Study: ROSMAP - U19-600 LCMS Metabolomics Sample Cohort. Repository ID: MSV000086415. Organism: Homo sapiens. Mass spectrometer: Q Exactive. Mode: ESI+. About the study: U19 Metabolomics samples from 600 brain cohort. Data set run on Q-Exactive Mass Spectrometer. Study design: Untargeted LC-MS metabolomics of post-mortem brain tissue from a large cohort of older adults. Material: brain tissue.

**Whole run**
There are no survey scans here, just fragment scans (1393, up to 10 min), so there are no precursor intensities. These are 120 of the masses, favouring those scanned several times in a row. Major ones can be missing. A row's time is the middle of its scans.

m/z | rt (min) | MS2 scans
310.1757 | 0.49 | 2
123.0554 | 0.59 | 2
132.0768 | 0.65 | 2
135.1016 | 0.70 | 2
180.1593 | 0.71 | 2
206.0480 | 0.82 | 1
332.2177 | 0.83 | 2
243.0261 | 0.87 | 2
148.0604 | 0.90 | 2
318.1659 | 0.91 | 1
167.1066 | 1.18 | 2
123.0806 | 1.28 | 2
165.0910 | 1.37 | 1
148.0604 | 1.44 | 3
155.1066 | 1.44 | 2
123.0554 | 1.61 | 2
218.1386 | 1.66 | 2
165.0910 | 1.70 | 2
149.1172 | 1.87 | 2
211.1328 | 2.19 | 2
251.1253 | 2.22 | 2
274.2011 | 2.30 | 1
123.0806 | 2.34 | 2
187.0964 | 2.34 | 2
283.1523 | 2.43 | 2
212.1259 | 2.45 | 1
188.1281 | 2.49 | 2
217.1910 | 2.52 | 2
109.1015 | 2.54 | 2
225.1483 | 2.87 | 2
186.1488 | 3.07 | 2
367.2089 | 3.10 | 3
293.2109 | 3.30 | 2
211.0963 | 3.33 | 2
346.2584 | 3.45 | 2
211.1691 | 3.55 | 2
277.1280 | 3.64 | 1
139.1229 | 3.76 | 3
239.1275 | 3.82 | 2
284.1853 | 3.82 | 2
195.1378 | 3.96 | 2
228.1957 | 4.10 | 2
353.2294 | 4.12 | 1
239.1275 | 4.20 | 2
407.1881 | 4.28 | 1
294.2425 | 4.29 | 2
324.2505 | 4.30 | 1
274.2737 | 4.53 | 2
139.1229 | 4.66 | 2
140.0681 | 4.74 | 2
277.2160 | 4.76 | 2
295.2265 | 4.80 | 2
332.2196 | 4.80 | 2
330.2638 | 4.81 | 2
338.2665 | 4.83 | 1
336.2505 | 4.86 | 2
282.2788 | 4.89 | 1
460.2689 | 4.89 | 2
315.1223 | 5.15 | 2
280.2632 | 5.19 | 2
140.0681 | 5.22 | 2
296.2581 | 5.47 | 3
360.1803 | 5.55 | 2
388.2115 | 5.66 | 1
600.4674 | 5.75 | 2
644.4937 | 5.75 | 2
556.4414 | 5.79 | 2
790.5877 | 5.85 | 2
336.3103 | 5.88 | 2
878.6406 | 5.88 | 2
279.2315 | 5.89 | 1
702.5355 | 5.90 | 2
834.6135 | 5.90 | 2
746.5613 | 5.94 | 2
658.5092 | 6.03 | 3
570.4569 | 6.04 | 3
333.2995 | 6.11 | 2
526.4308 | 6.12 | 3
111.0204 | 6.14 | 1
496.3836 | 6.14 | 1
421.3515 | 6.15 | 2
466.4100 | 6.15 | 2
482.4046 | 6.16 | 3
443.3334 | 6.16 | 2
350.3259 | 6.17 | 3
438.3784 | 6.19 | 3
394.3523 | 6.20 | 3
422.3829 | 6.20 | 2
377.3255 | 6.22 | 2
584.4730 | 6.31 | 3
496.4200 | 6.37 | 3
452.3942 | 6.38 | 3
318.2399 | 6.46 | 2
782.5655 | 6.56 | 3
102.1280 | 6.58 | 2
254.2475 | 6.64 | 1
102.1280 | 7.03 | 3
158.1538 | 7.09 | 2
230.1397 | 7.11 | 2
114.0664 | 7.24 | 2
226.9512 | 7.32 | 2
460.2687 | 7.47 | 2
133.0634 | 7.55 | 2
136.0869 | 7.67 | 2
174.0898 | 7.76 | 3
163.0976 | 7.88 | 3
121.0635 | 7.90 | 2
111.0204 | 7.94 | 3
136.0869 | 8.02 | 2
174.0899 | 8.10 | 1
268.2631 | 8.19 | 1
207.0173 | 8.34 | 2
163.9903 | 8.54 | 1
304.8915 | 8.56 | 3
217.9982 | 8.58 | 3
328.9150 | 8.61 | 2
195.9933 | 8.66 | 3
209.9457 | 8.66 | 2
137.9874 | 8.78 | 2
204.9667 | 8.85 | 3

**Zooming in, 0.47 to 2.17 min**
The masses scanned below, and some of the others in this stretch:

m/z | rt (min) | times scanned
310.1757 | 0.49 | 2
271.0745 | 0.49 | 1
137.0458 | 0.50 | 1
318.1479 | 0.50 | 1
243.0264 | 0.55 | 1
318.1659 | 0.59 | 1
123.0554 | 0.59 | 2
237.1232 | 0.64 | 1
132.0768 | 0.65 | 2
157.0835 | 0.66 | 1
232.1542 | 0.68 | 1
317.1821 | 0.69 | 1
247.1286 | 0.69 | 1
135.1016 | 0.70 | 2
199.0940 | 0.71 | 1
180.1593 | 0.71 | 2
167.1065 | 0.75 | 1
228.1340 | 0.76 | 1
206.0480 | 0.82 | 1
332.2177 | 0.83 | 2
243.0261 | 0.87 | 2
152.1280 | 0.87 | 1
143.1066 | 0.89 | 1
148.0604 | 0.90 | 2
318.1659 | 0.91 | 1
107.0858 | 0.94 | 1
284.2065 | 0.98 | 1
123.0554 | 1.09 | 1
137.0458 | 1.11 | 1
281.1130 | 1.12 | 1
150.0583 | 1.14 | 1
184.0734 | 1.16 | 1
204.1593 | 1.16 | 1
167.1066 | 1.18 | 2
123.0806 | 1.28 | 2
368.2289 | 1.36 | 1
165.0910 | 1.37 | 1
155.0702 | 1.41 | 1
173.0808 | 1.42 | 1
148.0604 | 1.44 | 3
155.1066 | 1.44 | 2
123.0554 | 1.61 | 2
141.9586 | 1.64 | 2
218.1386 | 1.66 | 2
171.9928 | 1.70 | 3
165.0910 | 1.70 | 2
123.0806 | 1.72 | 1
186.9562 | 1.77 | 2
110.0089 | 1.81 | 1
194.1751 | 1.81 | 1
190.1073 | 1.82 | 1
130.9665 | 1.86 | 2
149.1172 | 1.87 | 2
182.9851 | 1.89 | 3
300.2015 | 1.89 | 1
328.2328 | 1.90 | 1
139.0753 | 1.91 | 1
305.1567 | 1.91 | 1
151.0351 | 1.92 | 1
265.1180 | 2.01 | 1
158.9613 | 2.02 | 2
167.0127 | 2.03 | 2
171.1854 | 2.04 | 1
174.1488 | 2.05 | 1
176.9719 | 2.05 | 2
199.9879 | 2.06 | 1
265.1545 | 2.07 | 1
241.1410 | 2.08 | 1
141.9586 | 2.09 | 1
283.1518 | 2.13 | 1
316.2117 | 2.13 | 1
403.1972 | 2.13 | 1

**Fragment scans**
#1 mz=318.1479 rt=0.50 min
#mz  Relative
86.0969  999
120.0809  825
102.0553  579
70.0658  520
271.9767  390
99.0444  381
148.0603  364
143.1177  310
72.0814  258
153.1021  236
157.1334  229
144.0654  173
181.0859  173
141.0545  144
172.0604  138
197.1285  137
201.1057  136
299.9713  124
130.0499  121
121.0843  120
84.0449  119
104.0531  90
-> C13H24N3O4S+; most likely C13H23N3O4S as [M+H]+. No structure assigned.
Annotated peaks: 70.0658 = C4H8N+; 72.0814 = C4H10N+; 84.0449 = C4H6NO+; 86.0969 = C5H12N+; 99.0444 = C5H7O2+; 102.0553 = C4H8NO2+; 104.0531 = C4H10NS+; 120.0809 = C8H10N+; 130.0499 = C5H8NO3+; 141.0545 = C7H9O3+; 143.1177 = C7H15N2O+; 144.0654 = C6H10NO3+; 148.0603 = C5H10NO4+; 153.1021 = C8H13N2O+; 157.1334 = C8H17N2O+; 172.0604 = C7H10NO4+; 181.0859 = C10H13O3+; 197.1285 = C10H17N2O2+; 201.1057 = C9H17N2OS+

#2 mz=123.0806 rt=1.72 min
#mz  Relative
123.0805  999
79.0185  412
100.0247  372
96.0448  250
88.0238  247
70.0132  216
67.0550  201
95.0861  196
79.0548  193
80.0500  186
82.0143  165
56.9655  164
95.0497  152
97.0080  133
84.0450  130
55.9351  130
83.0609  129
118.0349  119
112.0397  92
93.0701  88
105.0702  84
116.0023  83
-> C8H11O+; most likely C8H10O as [M+H]+. No structure assigned.

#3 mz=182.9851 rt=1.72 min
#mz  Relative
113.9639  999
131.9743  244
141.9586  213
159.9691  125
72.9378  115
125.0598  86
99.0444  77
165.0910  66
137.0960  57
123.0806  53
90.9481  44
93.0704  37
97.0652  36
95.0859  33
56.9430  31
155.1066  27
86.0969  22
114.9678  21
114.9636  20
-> Reads as inorganic or metal-containing ion.

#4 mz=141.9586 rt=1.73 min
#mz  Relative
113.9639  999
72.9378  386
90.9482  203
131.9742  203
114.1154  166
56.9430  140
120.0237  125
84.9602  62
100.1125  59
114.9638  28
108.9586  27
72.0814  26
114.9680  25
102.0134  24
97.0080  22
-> Reads as inorganic or metal-containing ion.

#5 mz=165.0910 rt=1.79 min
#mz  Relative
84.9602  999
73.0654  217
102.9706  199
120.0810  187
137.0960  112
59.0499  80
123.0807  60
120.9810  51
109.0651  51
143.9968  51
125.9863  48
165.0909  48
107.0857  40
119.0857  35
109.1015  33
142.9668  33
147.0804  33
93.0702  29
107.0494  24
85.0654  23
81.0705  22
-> Precursor loses CO to 137.0960. Small ions: 137.0960 C9H13O+, 123.0807 C8H11O+, 120.0810 C8H10N+, 109.0651 C7H9O+. Possible markers: 120.0810 (phenylalanine immonium).

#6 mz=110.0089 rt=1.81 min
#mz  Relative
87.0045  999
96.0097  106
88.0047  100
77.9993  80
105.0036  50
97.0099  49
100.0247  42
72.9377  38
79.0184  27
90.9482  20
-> Probably not a sample metabolite as such: magnesium adduct ion, MgC3H4NO2+.

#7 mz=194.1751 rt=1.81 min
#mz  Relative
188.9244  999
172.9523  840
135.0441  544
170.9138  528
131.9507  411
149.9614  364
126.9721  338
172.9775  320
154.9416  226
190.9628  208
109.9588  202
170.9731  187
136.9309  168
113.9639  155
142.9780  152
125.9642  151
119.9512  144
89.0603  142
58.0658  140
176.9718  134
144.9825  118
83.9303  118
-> Reads as inorganic or metal-containing ion.

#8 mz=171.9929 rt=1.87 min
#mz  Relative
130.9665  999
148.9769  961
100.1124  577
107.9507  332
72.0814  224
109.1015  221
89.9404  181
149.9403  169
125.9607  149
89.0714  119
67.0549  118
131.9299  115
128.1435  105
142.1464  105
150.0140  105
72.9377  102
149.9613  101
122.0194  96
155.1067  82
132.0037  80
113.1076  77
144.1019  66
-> Reads as inorganic or metal-containing ion.

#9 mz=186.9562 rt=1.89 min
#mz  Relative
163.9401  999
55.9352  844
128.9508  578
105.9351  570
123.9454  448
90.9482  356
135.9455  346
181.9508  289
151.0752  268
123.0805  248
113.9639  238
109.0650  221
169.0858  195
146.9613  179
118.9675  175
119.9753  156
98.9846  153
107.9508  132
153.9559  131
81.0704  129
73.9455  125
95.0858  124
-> Reads as inorganic or metal-containing ion.

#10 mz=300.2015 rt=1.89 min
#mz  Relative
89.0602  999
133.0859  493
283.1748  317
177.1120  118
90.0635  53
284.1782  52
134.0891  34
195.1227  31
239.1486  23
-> C12H26O7, seen as [M+NH4]+; assigned to Hexaethylene glycol, OCCOCCOCCOCCOCCOCCO.
Annotated peaks: 89.0602 = C4H9O2+ from *CCOCCO; 133.0859 = C6H13O3+ from *CCOCCOCCO; 283.1748 = C12H27O7+ (loss of NH3)
Chance of each structure for C12H26O7 [M+NH4]+: 0.94 Hexaethylene glycol, OCCOCCOCCOCCOCCOCCO; 0.06 none of these

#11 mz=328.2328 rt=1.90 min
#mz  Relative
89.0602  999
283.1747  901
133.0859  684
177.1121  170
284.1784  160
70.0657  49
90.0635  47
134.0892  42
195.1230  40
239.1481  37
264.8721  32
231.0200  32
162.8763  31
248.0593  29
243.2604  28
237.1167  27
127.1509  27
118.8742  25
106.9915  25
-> Tentatively CCOCCOCCOCCOCCOCCOCCO (C14H30O7, [M+NH4]+).
Annotated peaks: 89.0602 = C4H9O2+; 133.0859 = C6H13O3+; 177.1121 = C8H17O4+; 283.1747 = C12H27O7+ (loss of C2H7N)
Chance of each structure for C14H30O7 [M+NH4]+: 0.62 CCOCCOCCOCCOCCOCCOCCO; 0.38 none of these

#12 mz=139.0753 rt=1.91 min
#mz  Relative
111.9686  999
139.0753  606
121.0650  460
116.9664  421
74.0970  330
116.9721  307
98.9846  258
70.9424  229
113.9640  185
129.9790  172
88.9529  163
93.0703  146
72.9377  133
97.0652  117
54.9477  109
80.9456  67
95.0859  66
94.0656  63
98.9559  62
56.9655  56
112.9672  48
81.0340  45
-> Best ion formula, uncertain: C8H11O2+. This scan alone may not settle the call. Some main peaks are unassigned, so the spectrum may be mixed.

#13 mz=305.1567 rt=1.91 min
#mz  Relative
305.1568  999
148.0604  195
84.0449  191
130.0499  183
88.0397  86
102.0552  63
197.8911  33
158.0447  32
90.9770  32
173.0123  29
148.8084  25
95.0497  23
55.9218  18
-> Comes out with scan 10, and the two masses fit one molecule, C12H26O7, as [M+NH4]+ there and [M+Na]+ here. Going by this scan only: Small ions: 130.0499 C5H8NO3+, 102.0552 C4H8NO2+, 95.0497 C6H7O+, 88.0397 C3H6NO2+, 84.0449 C4H6NO+. Possible markers: 84.0449 (glutamate or glutamine fragment).

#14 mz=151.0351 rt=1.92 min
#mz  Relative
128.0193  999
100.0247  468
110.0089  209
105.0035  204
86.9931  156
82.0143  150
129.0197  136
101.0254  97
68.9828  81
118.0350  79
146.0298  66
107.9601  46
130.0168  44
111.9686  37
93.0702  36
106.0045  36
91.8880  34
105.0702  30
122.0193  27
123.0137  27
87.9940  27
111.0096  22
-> Probably not a sample metabolite as such: magnesium adduct ion, MgC5H7N2O2+.

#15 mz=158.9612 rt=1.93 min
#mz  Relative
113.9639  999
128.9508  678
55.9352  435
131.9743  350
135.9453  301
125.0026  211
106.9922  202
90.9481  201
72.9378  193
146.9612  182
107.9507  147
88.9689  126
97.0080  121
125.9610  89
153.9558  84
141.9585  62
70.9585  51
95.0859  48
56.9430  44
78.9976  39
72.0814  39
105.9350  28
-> Reads as inorganic or metal-containing ion.

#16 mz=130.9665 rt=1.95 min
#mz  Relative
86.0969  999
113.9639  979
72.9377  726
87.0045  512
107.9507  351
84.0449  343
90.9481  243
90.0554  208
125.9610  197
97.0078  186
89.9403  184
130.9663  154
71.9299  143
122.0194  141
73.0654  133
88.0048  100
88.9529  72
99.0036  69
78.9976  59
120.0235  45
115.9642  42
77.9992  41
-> Probably not a sample metabolite as such: iron adduct ion, FeC2H5NO2+.

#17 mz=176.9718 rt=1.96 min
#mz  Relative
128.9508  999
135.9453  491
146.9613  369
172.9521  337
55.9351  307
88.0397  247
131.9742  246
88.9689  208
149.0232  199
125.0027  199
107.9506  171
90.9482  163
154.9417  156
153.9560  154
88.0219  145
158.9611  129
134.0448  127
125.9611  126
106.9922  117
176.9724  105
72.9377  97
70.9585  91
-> Reads as inorganic or metal-containing ion.

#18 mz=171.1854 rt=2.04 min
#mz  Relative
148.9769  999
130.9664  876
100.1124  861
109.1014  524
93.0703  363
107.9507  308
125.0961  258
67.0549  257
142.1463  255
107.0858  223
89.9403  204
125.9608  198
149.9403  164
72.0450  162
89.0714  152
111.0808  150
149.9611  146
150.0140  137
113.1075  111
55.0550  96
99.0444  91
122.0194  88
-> Ion formula C10H23N2+; adduct and structure open. This scan alone may not settle the call. Some main peaks are unassigned, so the spectrum may be mixed.

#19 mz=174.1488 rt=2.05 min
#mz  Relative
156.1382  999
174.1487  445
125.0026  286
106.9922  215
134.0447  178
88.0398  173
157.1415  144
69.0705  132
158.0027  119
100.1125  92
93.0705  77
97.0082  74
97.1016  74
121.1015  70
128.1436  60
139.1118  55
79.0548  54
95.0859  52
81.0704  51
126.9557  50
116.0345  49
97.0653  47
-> C9H20NO2+; most likely C9H19NO2 as [M+H]+. No structure assigned.
Annotated peaks: 69.0705 = C5H9+; 79.0548 = C6H7+; 81.0704 = C6H9+; 88.0398 = C3H6NO2+ (loss of C6H14); 93.0705 = C7H9+; 95.0859 = C7H11+; 97.0653 = C6H9O+; 97.1016 = C7H13+ (loss of C2H7NO2); 100.1125 = C6H14N+ (loss of C3H6O2); 121.1015 = C9H13+ (loss of 2 H2O + NH3); 128.1436 = C8H18N+ (loss of CH2O2); 139.1118 = C9H15O+ (loss of H2O + NH3); 156.1382 = C9H18NO+ (loss of H2O); 174.1487 = C9H20NO2+ precursor
Chance of each structure for C9H19NO2 [M+H]+: 0.18 9-aminononanoic acid, NCCCCCCCCC(=O)O; 0.82 none of these

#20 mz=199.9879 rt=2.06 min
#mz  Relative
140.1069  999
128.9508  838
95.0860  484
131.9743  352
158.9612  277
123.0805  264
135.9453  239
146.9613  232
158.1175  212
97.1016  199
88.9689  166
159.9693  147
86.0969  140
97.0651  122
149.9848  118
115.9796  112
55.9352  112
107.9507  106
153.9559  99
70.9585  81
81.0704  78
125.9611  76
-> Probably not a sample metabolite as such: iron adduct ion, FeC5H8N2O3+.

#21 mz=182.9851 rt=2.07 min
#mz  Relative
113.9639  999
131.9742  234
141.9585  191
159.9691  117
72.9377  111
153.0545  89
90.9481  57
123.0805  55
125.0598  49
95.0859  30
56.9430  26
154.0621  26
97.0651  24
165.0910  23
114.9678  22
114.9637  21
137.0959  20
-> Reads as inorganic or metal-containing ion.

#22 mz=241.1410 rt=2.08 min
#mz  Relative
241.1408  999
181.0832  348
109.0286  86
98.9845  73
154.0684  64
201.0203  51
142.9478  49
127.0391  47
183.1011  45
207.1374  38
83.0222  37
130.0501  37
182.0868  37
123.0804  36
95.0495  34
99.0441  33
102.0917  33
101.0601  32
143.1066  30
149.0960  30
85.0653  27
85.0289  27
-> Best ion formula, uncertain: C11H22NaO4+. This scan alone may not settle the call.

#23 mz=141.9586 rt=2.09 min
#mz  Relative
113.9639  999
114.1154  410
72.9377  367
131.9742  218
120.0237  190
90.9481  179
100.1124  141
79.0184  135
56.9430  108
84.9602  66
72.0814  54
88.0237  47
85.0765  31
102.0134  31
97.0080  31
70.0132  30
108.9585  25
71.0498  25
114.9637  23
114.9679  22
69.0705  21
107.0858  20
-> Reads as inorganic or metal-containing ion.

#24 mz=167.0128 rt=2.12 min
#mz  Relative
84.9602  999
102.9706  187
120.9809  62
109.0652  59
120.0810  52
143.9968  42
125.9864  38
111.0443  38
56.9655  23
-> Reads as inorganic or metal-containing ion.

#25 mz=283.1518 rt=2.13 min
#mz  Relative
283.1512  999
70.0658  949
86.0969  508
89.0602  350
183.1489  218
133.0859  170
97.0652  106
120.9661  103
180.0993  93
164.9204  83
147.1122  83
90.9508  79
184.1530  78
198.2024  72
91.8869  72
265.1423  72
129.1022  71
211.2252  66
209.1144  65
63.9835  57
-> Small ions: 133.0859 C6H13O3+, 129.1022 C6H13N2O+, 97.0652 C6H9O+, 89.0602 C4H9O2+, 86.0969 C5H12N+. Possible markers: 133.0859 (polyethylene glycol unit), 89.0602 (polyethylene glycol unit), 86.0969 (leucine or isoleucine immonium).

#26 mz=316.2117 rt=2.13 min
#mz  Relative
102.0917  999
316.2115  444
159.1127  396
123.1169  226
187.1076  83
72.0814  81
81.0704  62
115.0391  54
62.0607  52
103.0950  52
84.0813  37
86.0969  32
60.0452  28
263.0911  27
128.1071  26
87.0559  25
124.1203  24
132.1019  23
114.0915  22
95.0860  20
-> Best ion formula, uncertain: C16H30NO5+. This scan alone may not settle the call.
Annotated peaks: 62.0607 = C2H8NO+; 72.0814 = C4H10N+; 81.0704 = C6H9+; 102.0917 = C5H12NO+; 115.0391 = C5H7O3+; 123.1169 = C9H15+; 316.2115 = C16H30NO5+ precursor

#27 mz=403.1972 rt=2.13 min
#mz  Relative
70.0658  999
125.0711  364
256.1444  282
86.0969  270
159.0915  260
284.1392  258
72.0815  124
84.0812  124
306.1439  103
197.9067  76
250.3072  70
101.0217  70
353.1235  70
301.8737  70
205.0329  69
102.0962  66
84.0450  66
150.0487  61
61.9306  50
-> Likely CC(O)C(NC(=O)C(Cc1c[nH]c2ccccc12)NC(=O)C1CCCN1)C(=O)O or a close isomer (C20H26N4O5, [M+H]+). Likely class: Carboxylic acids and derivatives.
Annotated peaks: 70.0658 = C4H8N+; 72.0815 = C4H10N+; 84.0450 = C4H6NO+; 84.0812 = C5H10N+; 86.0969 = C5H12N+; 125.0711 = C6H9N2O+; 159.0915 = C10H11N2+; 256.1444 = C15H18N3O+; 284.1392 = C16H18N3O2+

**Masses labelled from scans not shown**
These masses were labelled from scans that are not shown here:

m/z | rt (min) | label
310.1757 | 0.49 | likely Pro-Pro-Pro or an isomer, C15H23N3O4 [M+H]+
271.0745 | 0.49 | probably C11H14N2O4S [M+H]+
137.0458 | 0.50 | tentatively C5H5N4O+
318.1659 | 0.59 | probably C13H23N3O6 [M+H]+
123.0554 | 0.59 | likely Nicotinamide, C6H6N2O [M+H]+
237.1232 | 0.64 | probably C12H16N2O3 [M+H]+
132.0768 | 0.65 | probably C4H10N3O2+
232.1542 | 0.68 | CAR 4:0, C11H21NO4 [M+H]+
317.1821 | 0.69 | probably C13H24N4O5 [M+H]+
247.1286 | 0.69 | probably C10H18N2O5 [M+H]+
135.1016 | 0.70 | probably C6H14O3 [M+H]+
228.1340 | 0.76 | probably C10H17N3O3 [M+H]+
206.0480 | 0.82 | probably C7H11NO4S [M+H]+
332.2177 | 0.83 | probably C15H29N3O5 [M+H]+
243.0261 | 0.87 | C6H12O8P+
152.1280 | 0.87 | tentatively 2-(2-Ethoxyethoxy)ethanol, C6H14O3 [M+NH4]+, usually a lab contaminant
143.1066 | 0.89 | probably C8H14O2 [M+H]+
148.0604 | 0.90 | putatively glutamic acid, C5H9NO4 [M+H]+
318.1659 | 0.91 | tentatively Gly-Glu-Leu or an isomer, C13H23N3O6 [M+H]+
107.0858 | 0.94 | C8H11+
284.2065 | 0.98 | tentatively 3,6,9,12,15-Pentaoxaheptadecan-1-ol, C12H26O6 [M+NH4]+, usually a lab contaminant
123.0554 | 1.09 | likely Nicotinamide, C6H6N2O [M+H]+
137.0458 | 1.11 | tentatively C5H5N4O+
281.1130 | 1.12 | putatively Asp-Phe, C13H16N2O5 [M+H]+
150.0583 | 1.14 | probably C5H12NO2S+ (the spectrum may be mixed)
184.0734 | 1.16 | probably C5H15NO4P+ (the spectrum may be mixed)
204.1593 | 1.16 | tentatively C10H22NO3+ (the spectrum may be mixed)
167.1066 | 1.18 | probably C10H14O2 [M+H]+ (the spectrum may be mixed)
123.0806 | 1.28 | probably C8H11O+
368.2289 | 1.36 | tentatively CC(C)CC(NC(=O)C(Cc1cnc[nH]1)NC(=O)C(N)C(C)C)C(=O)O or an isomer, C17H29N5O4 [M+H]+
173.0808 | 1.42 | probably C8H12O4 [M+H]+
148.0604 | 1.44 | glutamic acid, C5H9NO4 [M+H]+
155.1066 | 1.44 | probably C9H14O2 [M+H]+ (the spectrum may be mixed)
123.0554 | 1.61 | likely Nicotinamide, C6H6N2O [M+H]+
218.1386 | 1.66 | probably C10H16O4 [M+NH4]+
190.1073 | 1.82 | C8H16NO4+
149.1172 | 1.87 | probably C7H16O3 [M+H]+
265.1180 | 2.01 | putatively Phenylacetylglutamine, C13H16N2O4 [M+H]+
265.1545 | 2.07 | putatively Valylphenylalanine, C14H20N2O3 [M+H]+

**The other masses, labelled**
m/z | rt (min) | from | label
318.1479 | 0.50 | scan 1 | probably C13H23N3O4S [M+H]+
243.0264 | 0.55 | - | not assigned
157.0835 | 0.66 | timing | probably [M+Na]+ of the molecule that gives 135.1016 (C6H14O3)
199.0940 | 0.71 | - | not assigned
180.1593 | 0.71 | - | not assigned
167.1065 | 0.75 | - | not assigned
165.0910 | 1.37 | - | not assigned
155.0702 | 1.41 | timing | probably [M+H-H2O]+ of the molecule that gives 173.0808 (C8H12O4)
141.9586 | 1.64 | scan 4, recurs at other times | probably an inorganic or metal-containing ion (perhaps background, or a peak's tail)
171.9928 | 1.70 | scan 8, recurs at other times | probably an inorganic or metal-containing ion (perhaps background, or a peak's tail)
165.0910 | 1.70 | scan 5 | not assigned
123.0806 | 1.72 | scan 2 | probably C8H10O [M+H]+
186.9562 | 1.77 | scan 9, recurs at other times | probably an inorganic or metal-containing ion (perhaps background, or a peak's tail)
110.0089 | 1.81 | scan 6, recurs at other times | probably a magnesium adduct ion (perhaps background, or a peak's tail)
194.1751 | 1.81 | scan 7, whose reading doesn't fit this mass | not assigned
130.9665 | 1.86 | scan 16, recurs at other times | probably an iron adduct ion (perhaps background, or a peak's tail)
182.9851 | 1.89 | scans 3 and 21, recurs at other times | probably an inorganic or metal-containing ion (perhaps background, or a peak's tail)
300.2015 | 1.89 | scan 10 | Hexaethylene glycol, C12H26O7 [M+NH4]+, usually a lab contaminant
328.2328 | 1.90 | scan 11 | tentatively CCOCCOCCOCCOCCOCCOCCO, C14H30O7 [M+NH4]+, usually a lab contaminant
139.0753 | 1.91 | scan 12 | tentatively C8H11O2+ (the spectrum may be mixed)
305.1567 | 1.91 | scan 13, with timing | probably [M+Na]+ of the molecule that gives 300.2015 (Hexaethylene glycol), usually a lab contaminant
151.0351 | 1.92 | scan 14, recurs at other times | probably a magnesium adduct ion (perhaps background, or a peak's tail)
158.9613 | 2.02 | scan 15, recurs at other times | probably an inorganic or metal-containing ion (perhaps background, or a peak's tail)
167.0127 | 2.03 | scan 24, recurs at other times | probably an inorganic or metal-containing ion (perhaps background, or a peak's tail)
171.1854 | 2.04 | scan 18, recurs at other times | probably C10H23N2+ (the spectrum may be mixed) (perhaps background, or a peak's tail)
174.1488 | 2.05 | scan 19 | probably C9H19NO2 [M+H]+
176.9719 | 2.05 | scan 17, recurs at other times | probably an inorganic or metal-containing ion (perhaps background, or a peak's tail)
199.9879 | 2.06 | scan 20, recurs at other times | probably an iron adduct ion (perhaps background, or a peak's tail)
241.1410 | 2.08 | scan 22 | tentatively C11H22NaO4+
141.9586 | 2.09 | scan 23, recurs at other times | probably an inorganic or metal-containing ion (perhaps background, or a peak's tail)
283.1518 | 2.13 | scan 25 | not assigned
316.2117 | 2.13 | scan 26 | tentatively C16H30NO5+
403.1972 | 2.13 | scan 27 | likely CC(O)C(NC(=O)C(Cc1c[nH]c2ccccc12)NC(=O)C1CCCN1)C(=O)O or an isomer, C20H26N4O5 [M+H]+

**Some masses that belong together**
- At 0.70 min, 2 masses probably come from one molecule, C6H14O3: 135.1016 [M+H]+ and 157.0835 [M+Na]+.
- At 1.42 min, 2 masses probably come from one molecule, C8H12O4: 173.0808 [M+H]+ and 155.0702 [M+H-H2O]+.
- At 1.89 min, 2 masses probably come from one molecule, Hexaethylene glycol (C12H26O7), usually a lab contaminant: 300.2015 [M+NH4]+ and 305.1567 [M+Na]+.